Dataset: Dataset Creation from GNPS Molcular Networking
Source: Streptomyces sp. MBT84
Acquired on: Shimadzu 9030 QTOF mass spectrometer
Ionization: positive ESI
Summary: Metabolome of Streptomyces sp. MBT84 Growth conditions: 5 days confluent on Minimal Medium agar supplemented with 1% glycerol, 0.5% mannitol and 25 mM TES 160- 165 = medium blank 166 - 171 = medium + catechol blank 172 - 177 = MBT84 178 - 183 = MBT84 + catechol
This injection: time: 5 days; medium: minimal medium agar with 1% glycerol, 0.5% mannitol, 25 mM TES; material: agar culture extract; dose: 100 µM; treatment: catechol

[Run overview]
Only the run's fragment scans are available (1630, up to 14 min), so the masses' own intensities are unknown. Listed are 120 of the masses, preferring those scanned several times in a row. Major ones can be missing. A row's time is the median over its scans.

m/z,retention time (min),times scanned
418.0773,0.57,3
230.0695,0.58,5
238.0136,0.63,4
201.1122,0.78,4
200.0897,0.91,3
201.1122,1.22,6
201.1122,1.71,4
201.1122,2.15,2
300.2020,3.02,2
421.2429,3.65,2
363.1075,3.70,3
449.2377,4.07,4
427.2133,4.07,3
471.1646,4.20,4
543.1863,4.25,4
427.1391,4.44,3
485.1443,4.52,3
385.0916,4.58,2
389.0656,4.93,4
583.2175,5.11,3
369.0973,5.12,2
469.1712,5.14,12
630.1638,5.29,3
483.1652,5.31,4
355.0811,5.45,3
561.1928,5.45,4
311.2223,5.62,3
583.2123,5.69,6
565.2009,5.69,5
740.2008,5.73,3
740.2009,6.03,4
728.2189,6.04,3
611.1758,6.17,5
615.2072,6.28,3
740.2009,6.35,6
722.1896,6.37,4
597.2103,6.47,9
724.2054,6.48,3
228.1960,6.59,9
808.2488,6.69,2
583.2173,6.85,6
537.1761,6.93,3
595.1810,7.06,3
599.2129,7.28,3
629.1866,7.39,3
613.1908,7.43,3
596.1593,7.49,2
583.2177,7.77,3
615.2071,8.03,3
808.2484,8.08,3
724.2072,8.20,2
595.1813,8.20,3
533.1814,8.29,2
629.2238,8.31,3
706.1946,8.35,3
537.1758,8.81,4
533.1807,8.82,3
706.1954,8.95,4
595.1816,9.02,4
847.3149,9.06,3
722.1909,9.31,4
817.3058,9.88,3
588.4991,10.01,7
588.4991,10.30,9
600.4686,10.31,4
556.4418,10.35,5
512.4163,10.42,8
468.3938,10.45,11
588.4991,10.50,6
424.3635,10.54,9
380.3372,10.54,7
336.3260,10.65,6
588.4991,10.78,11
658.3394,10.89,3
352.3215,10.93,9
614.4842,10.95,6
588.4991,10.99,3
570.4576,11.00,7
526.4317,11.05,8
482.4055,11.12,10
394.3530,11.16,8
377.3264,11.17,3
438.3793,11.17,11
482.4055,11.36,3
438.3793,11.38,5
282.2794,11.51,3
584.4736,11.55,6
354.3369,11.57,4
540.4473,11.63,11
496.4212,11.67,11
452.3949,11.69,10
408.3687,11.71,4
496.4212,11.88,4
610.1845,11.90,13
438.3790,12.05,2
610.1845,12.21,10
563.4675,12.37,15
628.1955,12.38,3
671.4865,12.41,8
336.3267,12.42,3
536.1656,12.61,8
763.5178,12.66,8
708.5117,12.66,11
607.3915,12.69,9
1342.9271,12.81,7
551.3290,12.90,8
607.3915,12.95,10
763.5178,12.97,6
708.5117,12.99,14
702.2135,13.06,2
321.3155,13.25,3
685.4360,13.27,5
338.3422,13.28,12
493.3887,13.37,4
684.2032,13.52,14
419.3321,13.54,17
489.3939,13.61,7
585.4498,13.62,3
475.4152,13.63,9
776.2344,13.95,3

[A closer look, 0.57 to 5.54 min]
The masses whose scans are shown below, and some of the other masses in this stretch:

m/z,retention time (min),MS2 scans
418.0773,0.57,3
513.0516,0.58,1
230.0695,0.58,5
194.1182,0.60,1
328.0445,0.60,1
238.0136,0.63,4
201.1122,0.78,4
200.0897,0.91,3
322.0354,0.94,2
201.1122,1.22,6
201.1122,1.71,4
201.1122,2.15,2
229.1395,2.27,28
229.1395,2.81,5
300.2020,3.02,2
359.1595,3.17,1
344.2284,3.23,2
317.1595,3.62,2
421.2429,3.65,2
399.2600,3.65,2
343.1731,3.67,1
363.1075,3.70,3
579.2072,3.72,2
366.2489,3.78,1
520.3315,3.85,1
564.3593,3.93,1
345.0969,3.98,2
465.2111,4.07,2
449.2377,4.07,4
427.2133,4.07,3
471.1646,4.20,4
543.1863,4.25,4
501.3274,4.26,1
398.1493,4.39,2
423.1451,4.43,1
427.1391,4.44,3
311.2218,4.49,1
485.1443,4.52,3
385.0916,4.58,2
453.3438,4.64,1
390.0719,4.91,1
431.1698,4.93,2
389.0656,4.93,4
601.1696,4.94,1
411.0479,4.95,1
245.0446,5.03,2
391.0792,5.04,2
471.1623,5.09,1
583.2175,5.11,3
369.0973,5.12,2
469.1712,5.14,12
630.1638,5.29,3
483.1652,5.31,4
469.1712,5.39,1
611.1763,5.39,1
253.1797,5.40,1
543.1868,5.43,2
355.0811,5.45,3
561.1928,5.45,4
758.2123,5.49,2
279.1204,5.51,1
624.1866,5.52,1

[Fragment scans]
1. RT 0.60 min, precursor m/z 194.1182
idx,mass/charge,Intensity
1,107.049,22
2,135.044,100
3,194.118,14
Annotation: Best ion formula, uncertain: C11H16NO2+. Confidence 0.52.
Peak assignments: m/z 107.049 C7H7O+; m/z 135.044 C8H7O2+; m/z 194.118 C11H16NO2+ (precursor)
Possible structures for C11H15NO2 [M+H]+ (probability): 1,3-Benzodioxolylbutanamine, CCC(N)Cc1ccc2c(c1)OCO2: 0.15; not listed: 0.85

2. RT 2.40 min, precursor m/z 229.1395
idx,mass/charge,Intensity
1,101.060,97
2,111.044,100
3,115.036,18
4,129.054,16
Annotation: Unassigned.

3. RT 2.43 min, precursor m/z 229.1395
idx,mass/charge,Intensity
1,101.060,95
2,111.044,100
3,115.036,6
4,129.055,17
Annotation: No annotation.

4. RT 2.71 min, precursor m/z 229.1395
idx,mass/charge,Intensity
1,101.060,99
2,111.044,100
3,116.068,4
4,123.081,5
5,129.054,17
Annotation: No annotation.

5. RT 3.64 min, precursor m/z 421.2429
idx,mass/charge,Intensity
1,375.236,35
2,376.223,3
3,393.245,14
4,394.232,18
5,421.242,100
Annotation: Ion C19H34N4NaO5+, likely [M+Na]+ of C19H34N4O5; structure open. This ion alone may not settle the call. Confidence 0.83.
Peak assignments: m/z 375.236 C18H32N4NaO3+; m/z 394.232 C18H33N3NaO5+; m/z 421.242 C19H34N4NaO5+ (precursor)

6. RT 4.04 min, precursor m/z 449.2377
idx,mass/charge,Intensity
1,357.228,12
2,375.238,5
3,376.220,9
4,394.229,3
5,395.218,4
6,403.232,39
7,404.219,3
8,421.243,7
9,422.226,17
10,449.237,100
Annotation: Precursor loses HCN to 422.226, CO to 421.243, CH2O2 to 403.232, C2H2O3 to 375.238. Ranked ion formulas (unconfirmed): C20H34N4NaO6+ 0.12.

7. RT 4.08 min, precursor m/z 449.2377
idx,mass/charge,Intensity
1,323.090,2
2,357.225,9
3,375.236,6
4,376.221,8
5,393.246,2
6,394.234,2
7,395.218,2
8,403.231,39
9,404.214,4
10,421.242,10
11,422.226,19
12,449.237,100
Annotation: Precursor loses HCN to 422.226, CO to 421.242, CH2O2 to 403.231, C2H2O3 to 375.236. Ranked ion formulas (unconfirmed): C20H34N4NaO6+ 0.08.

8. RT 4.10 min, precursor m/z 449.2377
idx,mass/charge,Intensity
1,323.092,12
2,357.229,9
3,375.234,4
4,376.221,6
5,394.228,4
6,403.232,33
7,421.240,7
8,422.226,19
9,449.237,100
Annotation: Precursor loses HCN to 422.226, CH2O2 to 403.232.

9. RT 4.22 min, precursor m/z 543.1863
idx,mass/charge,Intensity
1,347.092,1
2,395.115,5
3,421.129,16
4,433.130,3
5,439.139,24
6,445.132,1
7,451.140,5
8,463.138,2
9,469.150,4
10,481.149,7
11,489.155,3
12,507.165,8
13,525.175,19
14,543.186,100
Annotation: Best ion formula, uncertain: C28H31O11+. Confidence 0.84.
Peak assignments: m/z 347.092 C21H15O5+; m/z 421.129 C24H21O7+; m/z 439.139 C24H23O8+; m/z 451.140 C25H23O8+; m/z 463.138 C26H23O8+; m/z 469.150 C25H25O9+; m/z 481.149 C26H25O9+; m/z 489.155 C28H25O8+; m/z 507.165 C28H27O9+; m/z 525.175 C28H29O10+; m/z 543.186 C28H31O11+ (precursor)

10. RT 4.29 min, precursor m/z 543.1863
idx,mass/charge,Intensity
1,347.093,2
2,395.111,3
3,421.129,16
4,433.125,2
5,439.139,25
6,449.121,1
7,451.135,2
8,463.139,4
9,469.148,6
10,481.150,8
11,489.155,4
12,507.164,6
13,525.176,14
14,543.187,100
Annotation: Best ion formula, uncertain: C28H31O11+. Confidence 0.84.
Peak assignments: m/z 347.093 C21H15O5+; m/z 395.111 C22H19O7+; m/z 421.129 C24H21O7+; m/z 439.139 C24H23O8+; m/z 449.121 C25H21O8+; m/z 463.139 C26H23O8+; m/z 469.148 C25H25O9+; m/z 481.150 C26H25O9+; m/z 489.155 C28H25O8+; m/z 507.164 C28H27O9+; m/z 525.176 C28H29O10+; m/z 543.187 C28H31O11+ (precursor)

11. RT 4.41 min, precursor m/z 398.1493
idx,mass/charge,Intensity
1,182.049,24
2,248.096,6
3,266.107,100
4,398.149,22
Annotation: Likely 2-Methylthioribosyl-trans-zeatin, CSc1nc(NCC=C(C)CO)c2ncn(C3OC(CO)C(O)C3O)c2n1 (C16H23N5O5S, [M+H]+). Confidence 0.71.
Peak assignments: m/z 182.049 C6H8N5S+; m/z 248.096 C11H14N5S+; m/z 266.107 C11H16N5OS+; m/z 398.149 C16H24N5O5S+ (precursor)
Possible structures for C16H23N5O5S [M+H]+ (probability): 2-Methylthioribosyl-trans-zeatin, CSc1nc(NCC=C(C)CO)c2ncn(C3OC(CO)C(O)C3O)c2n1: 0.71; not listed: 0.29

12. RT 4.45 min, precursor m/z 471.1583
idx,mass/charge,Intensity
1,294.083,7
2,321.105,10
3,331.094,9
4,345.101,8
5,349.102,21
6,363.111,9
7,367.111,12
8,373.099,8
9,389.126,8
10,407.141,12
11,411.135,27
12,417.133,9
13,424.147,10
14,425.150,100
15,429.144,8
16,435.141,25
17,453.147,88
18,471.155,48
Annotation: Precursor loses H2O to 453.147, CH2O2 + H2O to 407.141.

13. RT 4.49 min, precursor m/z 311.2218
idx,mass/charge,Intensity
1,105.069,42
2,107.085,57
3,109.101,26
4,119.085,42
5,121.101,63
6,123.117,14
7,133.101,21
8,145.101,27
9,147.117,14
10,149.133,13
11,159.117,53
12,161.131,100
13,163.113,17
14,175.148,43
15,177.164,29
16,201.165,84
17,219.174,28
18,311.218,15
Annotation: Composition C18H31O4+; not identified further. Confidence 0.99.
Peak assignments: m/z 105.069 C8H9+; m/z 107.085 C8H11+; m/z 109.101 C8H13+; m/z 119.085 C9H11+; m/z 121.101 C9H13+; m/z 123.117 C9H15+; m/z 133.101 C10H13+; m/z 145.101 C11H13+; m/z 147.117 C11H15+; m/z 149.133 C11H17+; m/z 159.117 C12H15+; m/z 175.148 C13H19+; m/z 177.164 C13H21+; m/z 219.174 C15H23O+; m/z 311.218 C18H31O4+ (precursor)

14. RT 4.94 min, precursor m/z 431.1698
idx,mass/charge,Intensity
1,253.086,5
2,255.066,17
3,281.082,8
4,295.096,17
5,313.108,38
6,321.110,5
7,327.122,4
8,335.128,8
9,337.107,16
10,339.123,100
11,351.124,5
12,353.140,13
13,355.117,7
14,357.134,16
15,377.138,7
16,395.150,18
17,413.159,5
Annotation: Ion C23H27O8+, likely [M+H]+ of C23H26O8; structure open. Confidence 0.79.
Peak assignments: m/z 253.086 C16H13O3+; m/z 255.066 C15H11O4+; m/z 295.096 C18H15O4+; m/z 313.108 C18H17O5+; m/z 327.122 C19H19O5+; m/z 335.128 C21H19O4+; m/z 337.107 C20H17O5+; m/z 339.123 C20H19O5+; m/z 355.117 C20H19O6+; m/z 357.134 C20H21O6+; m/z 377.138 C23H21O5+; m/z 395.150 C23H23O6+; m/z 413.159 C23H25O7+

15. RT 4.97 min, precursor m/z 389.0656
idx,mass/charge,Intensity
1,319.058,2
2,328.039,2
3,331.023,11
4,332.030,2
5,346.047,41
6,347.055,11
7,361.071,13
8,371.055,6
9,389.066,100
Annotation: Ion C22H13O7+, likely [M+H]+ of C22H12O7; structure open. Confidence 0.89.
Peak assignments: m/z 347.055 C20H11O6+; m/z 361.071 C21H13O6+; m/z 389.066 C22H13O7+ (precursor)

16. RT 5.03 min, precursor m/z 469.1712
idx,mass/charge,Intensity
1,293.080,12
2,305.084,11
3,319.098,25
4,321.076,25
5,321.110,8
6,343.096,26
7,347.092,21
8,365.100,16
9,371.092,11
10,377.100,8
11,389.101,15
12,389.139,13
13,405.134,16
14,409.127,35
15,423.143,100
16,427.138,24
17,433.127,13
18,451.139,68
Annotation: Ranked ion formulas (unconfirmed): C23H25N4O7+ 0.08.

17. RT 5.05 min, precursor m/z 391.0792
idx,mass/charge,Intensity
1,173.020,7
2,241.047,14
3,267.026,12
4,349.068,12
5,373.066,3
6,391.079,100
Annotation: [M+Na]+, C20H16O7, Cc1cc(O)cc(O)c1C(=O)c1c(O)cccc1Cc1cc(O)cc(=O)o1, 2-({2-[(2,4-dihydroxy-6-methylphenyl)carbonyl]-3-hydroxyphenyl}methyl)-6-hydroxy-4H-pyran-4-one [level 2].
Peak assignments: m/z 173.020 C8H6NaO3+; m/z 241.047 C12H10NaO4+; m/z 267.026 C13H8NaO5+; m/z 349.068 C18H14NaO6+; m/z 391.079 C20H16NaO7+ (precursor)

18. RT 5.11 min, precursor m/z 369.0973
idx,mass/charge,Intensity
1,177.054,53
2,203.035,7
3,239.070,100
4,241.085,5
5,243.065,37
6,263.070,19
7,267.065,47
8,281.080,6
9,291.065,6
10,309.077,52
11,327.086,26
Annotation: Appears at about the same time as scan 17, and the two masses fit one molecule, C20H16O7, as [M+Na]+ there and [M+H]+ here. The ion is then C20H17O7+.
Peak assignments: m/z 177.054 C10H9O3+; m/z 203.035 C11H7O4+; m/z 239.070 C15H11O3+; m/z 241.085 C15H13O3+; m/z 243.065 C14H11O4+; m/z 263.070 C17H11O3+; m/z 267.065 C16H11O4+; m/z 281.080 C17H13O4+; m/z 291.065 C18H11O4+; m/z 309.077 C18H13O5+; m/z 327.086 C18H15O6+

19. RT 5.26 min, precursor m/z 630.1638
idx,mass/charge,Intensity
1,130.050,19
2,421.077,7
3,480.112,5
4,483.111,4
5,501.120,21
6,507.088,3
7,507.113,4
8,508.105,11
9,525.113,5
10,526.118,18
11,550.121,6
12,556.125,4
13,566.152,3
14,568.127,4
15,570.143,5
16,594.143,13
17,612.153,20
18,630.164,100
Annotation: Precursor loses H2O to 612.153, 2 H2O to 594.143, C2H4O2 to 570.143, C5H7NO3 to 501.120. By mass alone: 130.050 C5H8NO3+.

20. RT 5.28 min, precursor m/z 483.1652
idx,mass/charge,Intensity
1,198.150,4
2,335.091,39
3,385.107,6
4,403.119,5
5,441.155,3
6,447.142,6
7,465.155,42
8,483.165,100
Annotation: Best ion formula, uncertain: C26H27O9+. Confidence 0.69.
Peak assignments: m/z 335.091 C20H15O5+; m/z 385.107 C24H17O5+; m/z 403.119 C24H19O6+; m/z 441.155 C24H25O8+; m/z 447.142 C26H23O7+; m/z 465.155 C26H25O8+; m/z 483.165 C26H27O9+ (precursor)

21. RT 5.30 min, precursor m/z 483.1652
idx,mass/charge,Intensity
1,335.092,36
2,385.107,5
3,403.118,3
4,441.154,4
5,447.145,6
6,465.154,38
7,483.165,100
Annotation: Best ion formula, uncertain: C26H27O9+. Confidence 0.69.
Peak assignments: m/z 335.092 C20H15O5+; m/z 385.107 C24H17O5+; m/z 403.118 C24H19O6+; m/z 441.154 C24H25O8+; m/z 447.145 C26H23O7+; m/z 465.154 C26H25O8+; m/z 483.165 C26H27O9+ (precursor)

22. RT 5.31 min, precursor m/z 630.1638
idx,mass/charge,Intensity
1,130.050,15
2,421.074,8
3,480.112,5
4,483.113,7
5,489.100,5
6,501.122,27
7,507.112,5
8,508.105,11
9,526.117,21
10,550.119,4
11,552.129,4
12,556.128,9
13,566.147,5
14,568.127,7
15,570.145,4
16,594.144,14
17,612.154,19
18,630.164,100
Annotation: Precursor loses H2O to 612.154, 2 H2O to 594.144, CH2O2 + H2O to 566.147, C5H7NO3 to 501.122. By mass alone: 130.050 C5H8NO3+.

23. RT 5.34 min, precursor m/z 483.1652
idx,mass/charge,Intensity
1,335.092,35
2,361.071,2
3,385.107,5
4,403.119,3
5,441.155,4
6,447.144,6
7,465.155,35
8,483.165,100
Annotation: Best ion formula, uncertain: C26H27O9+. Confidence 0.69.
Peak assignments: m/z 335.092 C20H15O5+; m/z 385.107 C24H17O5+; m/z 403.119 C24H19O6+; m/z 441.155 C24H25O8+; m/z 447.144 C26H23O7+; m/z 465.155 C26H25O8+; m/z 483.165 C26H27O9+ (precursor)

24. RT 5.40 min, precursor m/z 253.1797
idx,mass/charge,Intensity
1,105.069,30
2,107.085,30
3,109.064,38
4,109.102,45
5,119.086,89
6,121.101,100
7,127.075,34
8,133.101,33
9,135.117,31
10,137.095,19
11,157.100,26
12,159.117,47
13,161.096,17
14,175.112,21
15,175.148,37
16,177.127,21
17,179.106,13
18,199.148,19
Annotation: Ion C15H25O3+, likely [M+H]+ of C15H24O3; structure open. Confidence 0.91.
Peak assignments: m/z 105.069 C8H9+; m/z 107.085 C8H11+; m/z 109.064 C7H9O+; m/z 109.102 C8H13+; m/z 119.086 C9H11+; m/z 121.101 C9H13+; m/z 127.075 C7H11O2+; m/z 133.101 C10H13+; m/z 135.117 C10H15+; m/z 137.095 C9H13O+; m/z 157.100 C12H13+; m/z 159.117 C12H15+; m/z 175.112 C12H15O+; m/z 175.148 C13H19+; m/z 177.127 C12H17O+; m/z 179.106 C11H15O2+; m/z 199.148 C15H19+
Possible structures for C15H24O3 [M+H]+ (probability): tricinonoic acid, C=C(C=CC(CCC(C)=O)C(C)C)CCC(=O)O: 0.15; 7-methylidene-10-oxo-4-propan-2-ylundec-5-enoic acid, C=C(C=CC(CCC(=O)O)C(C)C)CCC(C)=O: 0.08; not listed: 0.77

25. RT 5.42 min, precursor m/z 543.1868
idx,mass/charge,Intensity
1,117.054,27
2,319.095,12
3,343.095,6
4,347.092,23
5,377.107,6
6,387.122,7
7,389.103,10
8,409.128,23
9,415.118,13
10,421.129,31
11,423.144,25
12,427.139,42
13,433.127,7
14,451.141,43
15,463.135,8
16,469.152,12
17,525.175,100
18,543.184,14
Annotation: Best ion formula, uncertain: C28H31O11+. Confidence 0.81.
Peak assignments: m/z 117.054 C5H9O3+; m/z 347.092 C21H15O5+; m/z 377.107 C15H21O11+; m/z 409.128 C23H21O7+; m/z 415.118 C25H19O6+; m/z 421.129 C24H21O7+; m/z 423.144 C24H23O7+; m/z 427.139 C23H23O8+; m/z 433.127 C25H21O7+; m/z 525.175 C28H29O10+; m/z 543.184 C28H31O11+ (precursor)

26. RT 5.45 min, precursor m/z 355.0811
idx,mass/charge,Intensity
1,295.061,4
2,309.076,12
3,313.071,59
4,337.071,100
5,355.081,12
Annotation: Composition C19H15O7+; not identified further. Confidence 1.00.
Peak assignments: m/z 295.061 C17H11O5+; m/z 309.076 C18H13O5+; m/z 313.071 C17H13O6+; m/z 337.071 C19H13O6+; m/z 355.081 C19H15O7+ (precursor)

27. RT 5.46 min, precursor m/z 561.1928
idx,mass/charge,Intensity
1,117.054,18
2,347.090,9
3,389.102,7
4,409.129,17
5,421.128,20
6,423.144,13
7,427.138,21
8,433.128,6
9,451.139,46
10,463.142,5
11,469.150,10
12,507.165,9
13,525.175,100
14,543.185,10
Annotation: By mass alone: 117.054 C5H9O3+. Ranked ion formulas (unconfirmed): C30H27F2N4O5+ 0.10.

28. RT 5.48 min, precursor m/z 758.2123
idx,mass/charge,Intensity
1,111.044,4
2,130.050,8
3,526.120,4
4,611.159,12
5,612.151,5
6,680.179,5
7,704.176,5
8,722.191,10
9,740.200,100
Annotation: Ion C44H27F3N7O3+; neutral C44H26F3N7O3, RDBE 34; structure open.
Peak assignments: m/z 111.044 C6H7O2+; m/z 130.050 C5H8NO3+; m/z 722.191 C44H23F3N7O+; m/z 740.200 C44H25F3N7O2+

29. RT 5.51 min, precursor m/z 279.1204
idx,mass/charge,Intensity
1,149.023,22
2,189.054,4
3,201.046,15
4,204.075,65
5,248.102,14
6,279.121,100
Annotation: Ion C13H20NaO5+, likely [M+Na]+ of C13H20O5; structure open. Confidence 0.98.
Peak assignments: m/z 149.023 C8H5O3+; m/z 204.075 C10H13NaO3+•; m/z 248.102 C12H17NaO4+•; m/z 279.121 C13H20NaO5+ (precursor)
Possible structures for C13H20O5 [M+Na]+ (probability): 2-[4-(3-Hydroxypropyl)-2-methoxyphenoxy]-1,3-propanediol, COc1cc(CCCO)ccc1OC(CO)CO: 0.29; not listed: 0.71

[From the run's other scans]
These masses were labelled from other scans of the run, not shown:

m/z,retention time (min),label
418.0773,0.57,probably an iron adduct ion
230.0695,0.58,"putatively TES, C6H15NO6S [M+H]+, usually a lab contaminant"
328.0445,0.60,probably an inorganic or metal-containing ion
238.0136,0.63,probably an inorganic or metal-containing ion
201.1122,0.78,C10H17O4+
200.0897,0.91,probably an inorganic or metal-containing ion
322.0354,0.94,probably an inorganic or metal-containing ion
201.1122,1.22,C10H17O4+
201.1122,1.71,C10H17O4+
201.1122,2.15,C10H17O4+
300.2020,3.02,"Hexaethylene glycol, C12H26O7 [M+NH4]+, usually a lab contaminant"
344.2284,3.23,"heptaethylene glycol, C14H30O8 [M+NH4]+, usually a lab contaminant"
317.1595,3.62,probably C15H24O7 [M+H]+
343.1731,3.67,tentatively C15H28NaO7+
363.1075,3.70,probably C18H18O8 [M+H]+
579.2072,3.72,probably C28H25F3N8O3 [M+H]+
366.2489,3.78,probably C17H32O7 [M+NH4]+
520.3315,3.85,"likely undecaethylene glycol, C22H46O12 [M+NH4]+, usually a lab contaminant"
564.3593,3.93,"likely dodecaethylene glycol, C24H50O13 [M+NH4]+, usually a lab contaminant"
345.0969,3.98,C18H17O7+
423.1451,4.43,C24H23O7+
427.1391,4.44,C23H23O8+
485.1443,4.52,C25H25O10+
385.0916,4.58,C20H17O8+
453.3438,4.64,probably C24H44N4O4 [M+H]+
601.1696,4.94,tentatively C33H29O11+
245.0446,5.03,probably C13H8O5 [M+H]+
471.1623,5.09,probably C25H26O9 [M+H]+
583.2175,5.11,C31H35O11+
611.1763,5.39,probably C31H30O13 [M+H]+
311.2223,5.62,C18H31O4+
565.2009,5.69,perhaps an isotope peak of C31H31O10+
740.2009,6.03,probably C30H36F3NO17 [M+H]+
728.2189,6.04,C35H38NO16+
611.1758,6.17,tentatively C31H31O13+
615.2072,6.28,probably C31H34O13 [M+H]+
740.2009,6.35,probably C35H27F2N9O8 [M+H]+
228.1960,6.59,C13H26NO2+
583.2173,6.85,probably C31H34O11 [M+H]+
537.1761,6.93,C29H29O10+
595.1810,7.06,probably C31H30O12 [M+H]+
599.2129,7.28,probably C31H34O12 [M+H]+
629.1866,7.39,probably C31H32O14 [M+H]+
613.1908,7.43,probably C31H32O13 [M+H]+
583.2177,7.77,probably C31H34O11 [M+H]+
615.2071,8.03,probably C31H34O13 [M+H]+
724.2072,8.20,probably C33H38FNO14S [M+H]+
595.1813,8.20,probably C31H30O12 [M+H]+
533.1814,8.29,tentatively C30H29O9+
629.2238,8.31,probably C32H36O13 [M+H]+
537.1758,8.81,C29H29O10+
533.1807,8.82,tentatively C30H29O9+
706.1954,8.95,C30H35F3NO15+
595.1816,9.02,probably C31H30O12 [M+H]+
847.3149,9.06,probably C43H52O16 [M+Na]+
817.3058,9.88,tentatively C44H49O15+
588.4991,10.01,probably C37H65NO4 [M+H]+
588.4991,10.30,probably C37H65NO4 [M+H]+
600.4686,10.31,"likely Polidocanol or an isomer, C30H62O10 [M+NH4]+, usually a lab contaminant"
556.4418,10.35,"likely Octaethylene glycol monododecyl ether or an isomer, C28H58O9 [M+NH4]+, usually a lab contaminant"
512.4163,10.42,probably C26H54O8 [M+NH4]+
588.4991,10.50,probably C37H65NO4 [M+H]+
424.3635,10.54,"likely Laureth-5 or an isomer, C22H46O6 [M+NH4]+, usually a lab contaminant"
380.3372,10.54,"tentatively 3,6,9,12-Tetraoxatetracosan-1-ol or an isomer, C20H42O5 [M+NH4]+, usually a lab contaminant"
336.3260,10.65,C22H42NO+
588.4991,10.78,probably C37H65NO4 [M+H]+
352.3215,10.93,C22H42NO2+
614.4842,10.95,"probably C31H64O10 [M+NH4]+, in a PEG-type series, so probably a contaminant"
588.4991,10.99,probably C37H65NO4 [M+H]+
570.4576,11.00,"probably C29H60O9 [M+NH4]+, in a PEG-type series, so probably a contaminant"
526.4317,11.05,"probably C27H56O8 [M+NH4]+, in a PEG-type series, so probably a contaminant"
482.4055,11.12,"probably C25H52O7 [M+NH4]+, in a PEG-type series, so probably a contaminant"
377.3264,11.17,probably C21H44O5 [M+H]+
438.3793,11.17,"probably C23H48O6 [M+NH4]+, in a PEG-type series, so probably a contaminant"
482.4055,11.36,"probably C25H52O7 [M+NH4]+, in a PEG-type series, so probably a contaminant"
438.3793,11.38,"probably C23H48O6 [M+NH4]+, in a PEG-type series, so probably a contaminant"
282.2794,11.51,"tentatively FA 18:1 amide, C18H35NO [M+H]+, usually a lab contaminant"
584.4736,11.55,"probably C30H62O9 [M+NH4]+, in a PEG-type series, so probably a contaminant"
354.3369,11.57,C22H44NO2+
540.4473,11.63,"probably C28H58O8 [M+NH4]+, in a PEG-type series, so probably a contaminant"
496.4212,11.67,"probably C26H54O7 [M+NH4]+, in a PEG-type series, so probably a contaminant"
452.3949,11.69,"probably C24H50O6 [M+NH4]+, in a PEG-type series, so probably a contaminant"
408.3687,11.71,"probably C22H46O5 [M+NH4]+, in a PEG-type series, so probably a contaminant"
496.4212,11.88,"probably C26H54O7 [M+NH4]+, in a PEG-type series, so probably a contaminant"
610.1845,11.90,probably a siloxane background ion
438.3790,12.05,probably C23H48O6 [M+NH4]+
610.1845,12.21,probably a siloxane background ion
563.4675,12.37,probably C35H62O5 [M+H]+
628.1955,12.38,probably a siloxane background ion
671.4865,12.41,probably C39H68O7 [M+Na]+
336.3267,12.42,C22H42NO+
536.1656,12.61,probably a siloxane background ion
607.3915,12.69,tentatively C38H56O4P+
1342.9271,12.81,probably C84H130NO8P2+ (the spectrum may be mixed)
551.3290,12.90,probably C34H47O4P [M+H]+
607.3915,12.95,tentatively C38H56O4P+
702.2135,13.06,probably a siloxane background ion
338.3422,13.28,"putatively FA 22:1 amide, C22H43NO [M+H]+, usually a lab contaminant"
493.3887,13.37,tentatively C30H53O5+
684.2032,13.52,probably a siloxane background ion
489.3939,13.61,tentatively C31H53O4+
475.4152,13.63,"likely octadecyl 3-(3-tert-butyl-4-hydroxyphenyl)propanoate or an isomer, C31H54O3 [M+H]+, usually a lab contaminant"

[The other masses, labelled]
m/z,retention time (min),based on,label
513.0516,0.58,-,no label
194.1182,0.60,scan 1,tentatively C11H16NO2+
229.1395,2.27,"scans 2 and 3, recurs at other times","no label (perhaps background, or a peak's tail)"
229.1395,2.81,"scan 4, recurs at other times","no label (perhaps background, or a peak's tail)"
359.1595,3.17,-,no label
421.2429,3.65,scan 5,probably C19H34N4O5 [M+Na]+
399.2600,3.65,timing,probably [M+H]+ of the molecule that gives 421.2429 (C19H34N4O5)
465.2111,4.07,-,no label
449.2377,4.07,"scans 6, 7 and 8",no label
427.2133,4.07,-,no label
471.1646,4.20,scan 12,no label
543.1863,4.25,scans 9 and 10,tentatively C28H31O11+
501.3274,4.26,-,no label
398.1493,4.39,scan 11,"likely 2-Methylthioribosyl-trans-zeatin, C16H23N5O5S [M+H]+"
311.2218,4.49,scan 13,C18H31O4+
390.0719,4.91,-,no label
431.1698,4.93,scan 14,probably C23H26O8 [M+H]+
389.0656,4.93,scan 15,probably C22H12O7 [M+H]+
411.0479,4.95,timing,probably [M+Na]+ of the molecule that gives 389.0656 (C22H12O7)
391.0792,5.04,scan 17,"putatively 2-({2-[(2,4-dihydroxy-6-methylphenyl)carbonyl]-3-hydroxyphenyl}methyl)-6-hydroxy-4H-pyran-4-one, C20H16O7 [M+Na]+"
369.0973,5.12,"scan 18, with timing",probably [M+H]+ of the molecule that gives 391.0792 (C20H16O7)
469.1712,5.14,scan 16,no label
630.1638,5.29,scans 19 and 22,no label
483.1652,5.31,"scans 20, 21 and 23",tentatively C26H27O9+
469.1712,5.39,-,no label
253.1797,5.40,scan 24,probably C15H24O3 [M+H]+
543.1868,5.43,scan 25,tentatively C28H31O11+
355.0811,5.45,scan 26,C19H15O7+
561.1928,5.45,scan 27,no label
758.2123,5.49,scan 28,C44H27F3N7O3+
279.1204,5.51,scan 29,probably C13H20O5 [M+Na]+
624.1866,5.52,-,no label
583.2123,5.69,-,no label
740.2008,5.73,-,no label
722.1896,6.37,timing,probably [M+H-H2O]+ of the molecule that gives 740.2009 (C35H27F2N9O8)
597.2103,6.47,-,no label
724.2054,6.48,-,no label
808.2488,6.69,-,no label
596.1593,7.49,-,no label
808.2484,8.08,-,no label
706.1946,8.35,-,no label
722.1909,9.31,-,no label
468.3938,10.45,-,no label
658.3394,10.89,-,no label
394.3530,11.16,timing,probably [M+NH4]+ of the molecule that gives 377.3264 (C21H44O5)
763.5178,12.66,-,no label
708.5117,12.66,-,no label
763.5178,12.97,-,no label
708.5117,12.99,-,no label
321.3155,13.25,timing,"probably [M+H-NH3]+ of the molecule that gives 338.3422 (putatively FA 22:1 amide), usually a lab contaminant"
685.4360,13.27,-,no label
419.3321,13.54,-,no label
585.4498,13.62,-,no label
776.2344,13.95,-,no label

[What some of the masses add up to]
- At 3.65 min, 2 masses probably come from one molecule, C19H34N4O5: 421.2429 [M+Na]+ and 399.2600 [M+H]+.
- At 4.93 min, 2 masses probably come from one molecule, C22H12O7: 389.0656 [M+H]+ and 411.0479 [M+Na]+.
- At 5.04 min, 2 masses probably come from one molecule, putatively 2-({2-[(2,4-dihydroxy-6-methylphenyl)carbonyl]-3-hydroxyphenyl}methyl)-6-hydroxy-4H-pyran-4-one (C20H16O7): 391.0792 [M+Na]+ and 369.0973 [M+H]+.
- At 6.35 min, 2 masses probably come from one molecule, C35H27F2N9O8: 740.2009 [M+H]+ and 722.1896 [M+H-H2O]+.
- At 11.17 min, 2 masses probably come from one molecule, C21H44O5: 377.3264 [M+H]+ and 394.3530 [M+NH4]+.
- At 13.28 min, 2 masses probably come from one molecule, putatively FA 22:1 amide (C22H43NO), usually a lab contaminant: 338.3422 [M+H]+ and 321.3155 [M+H-NH3]+.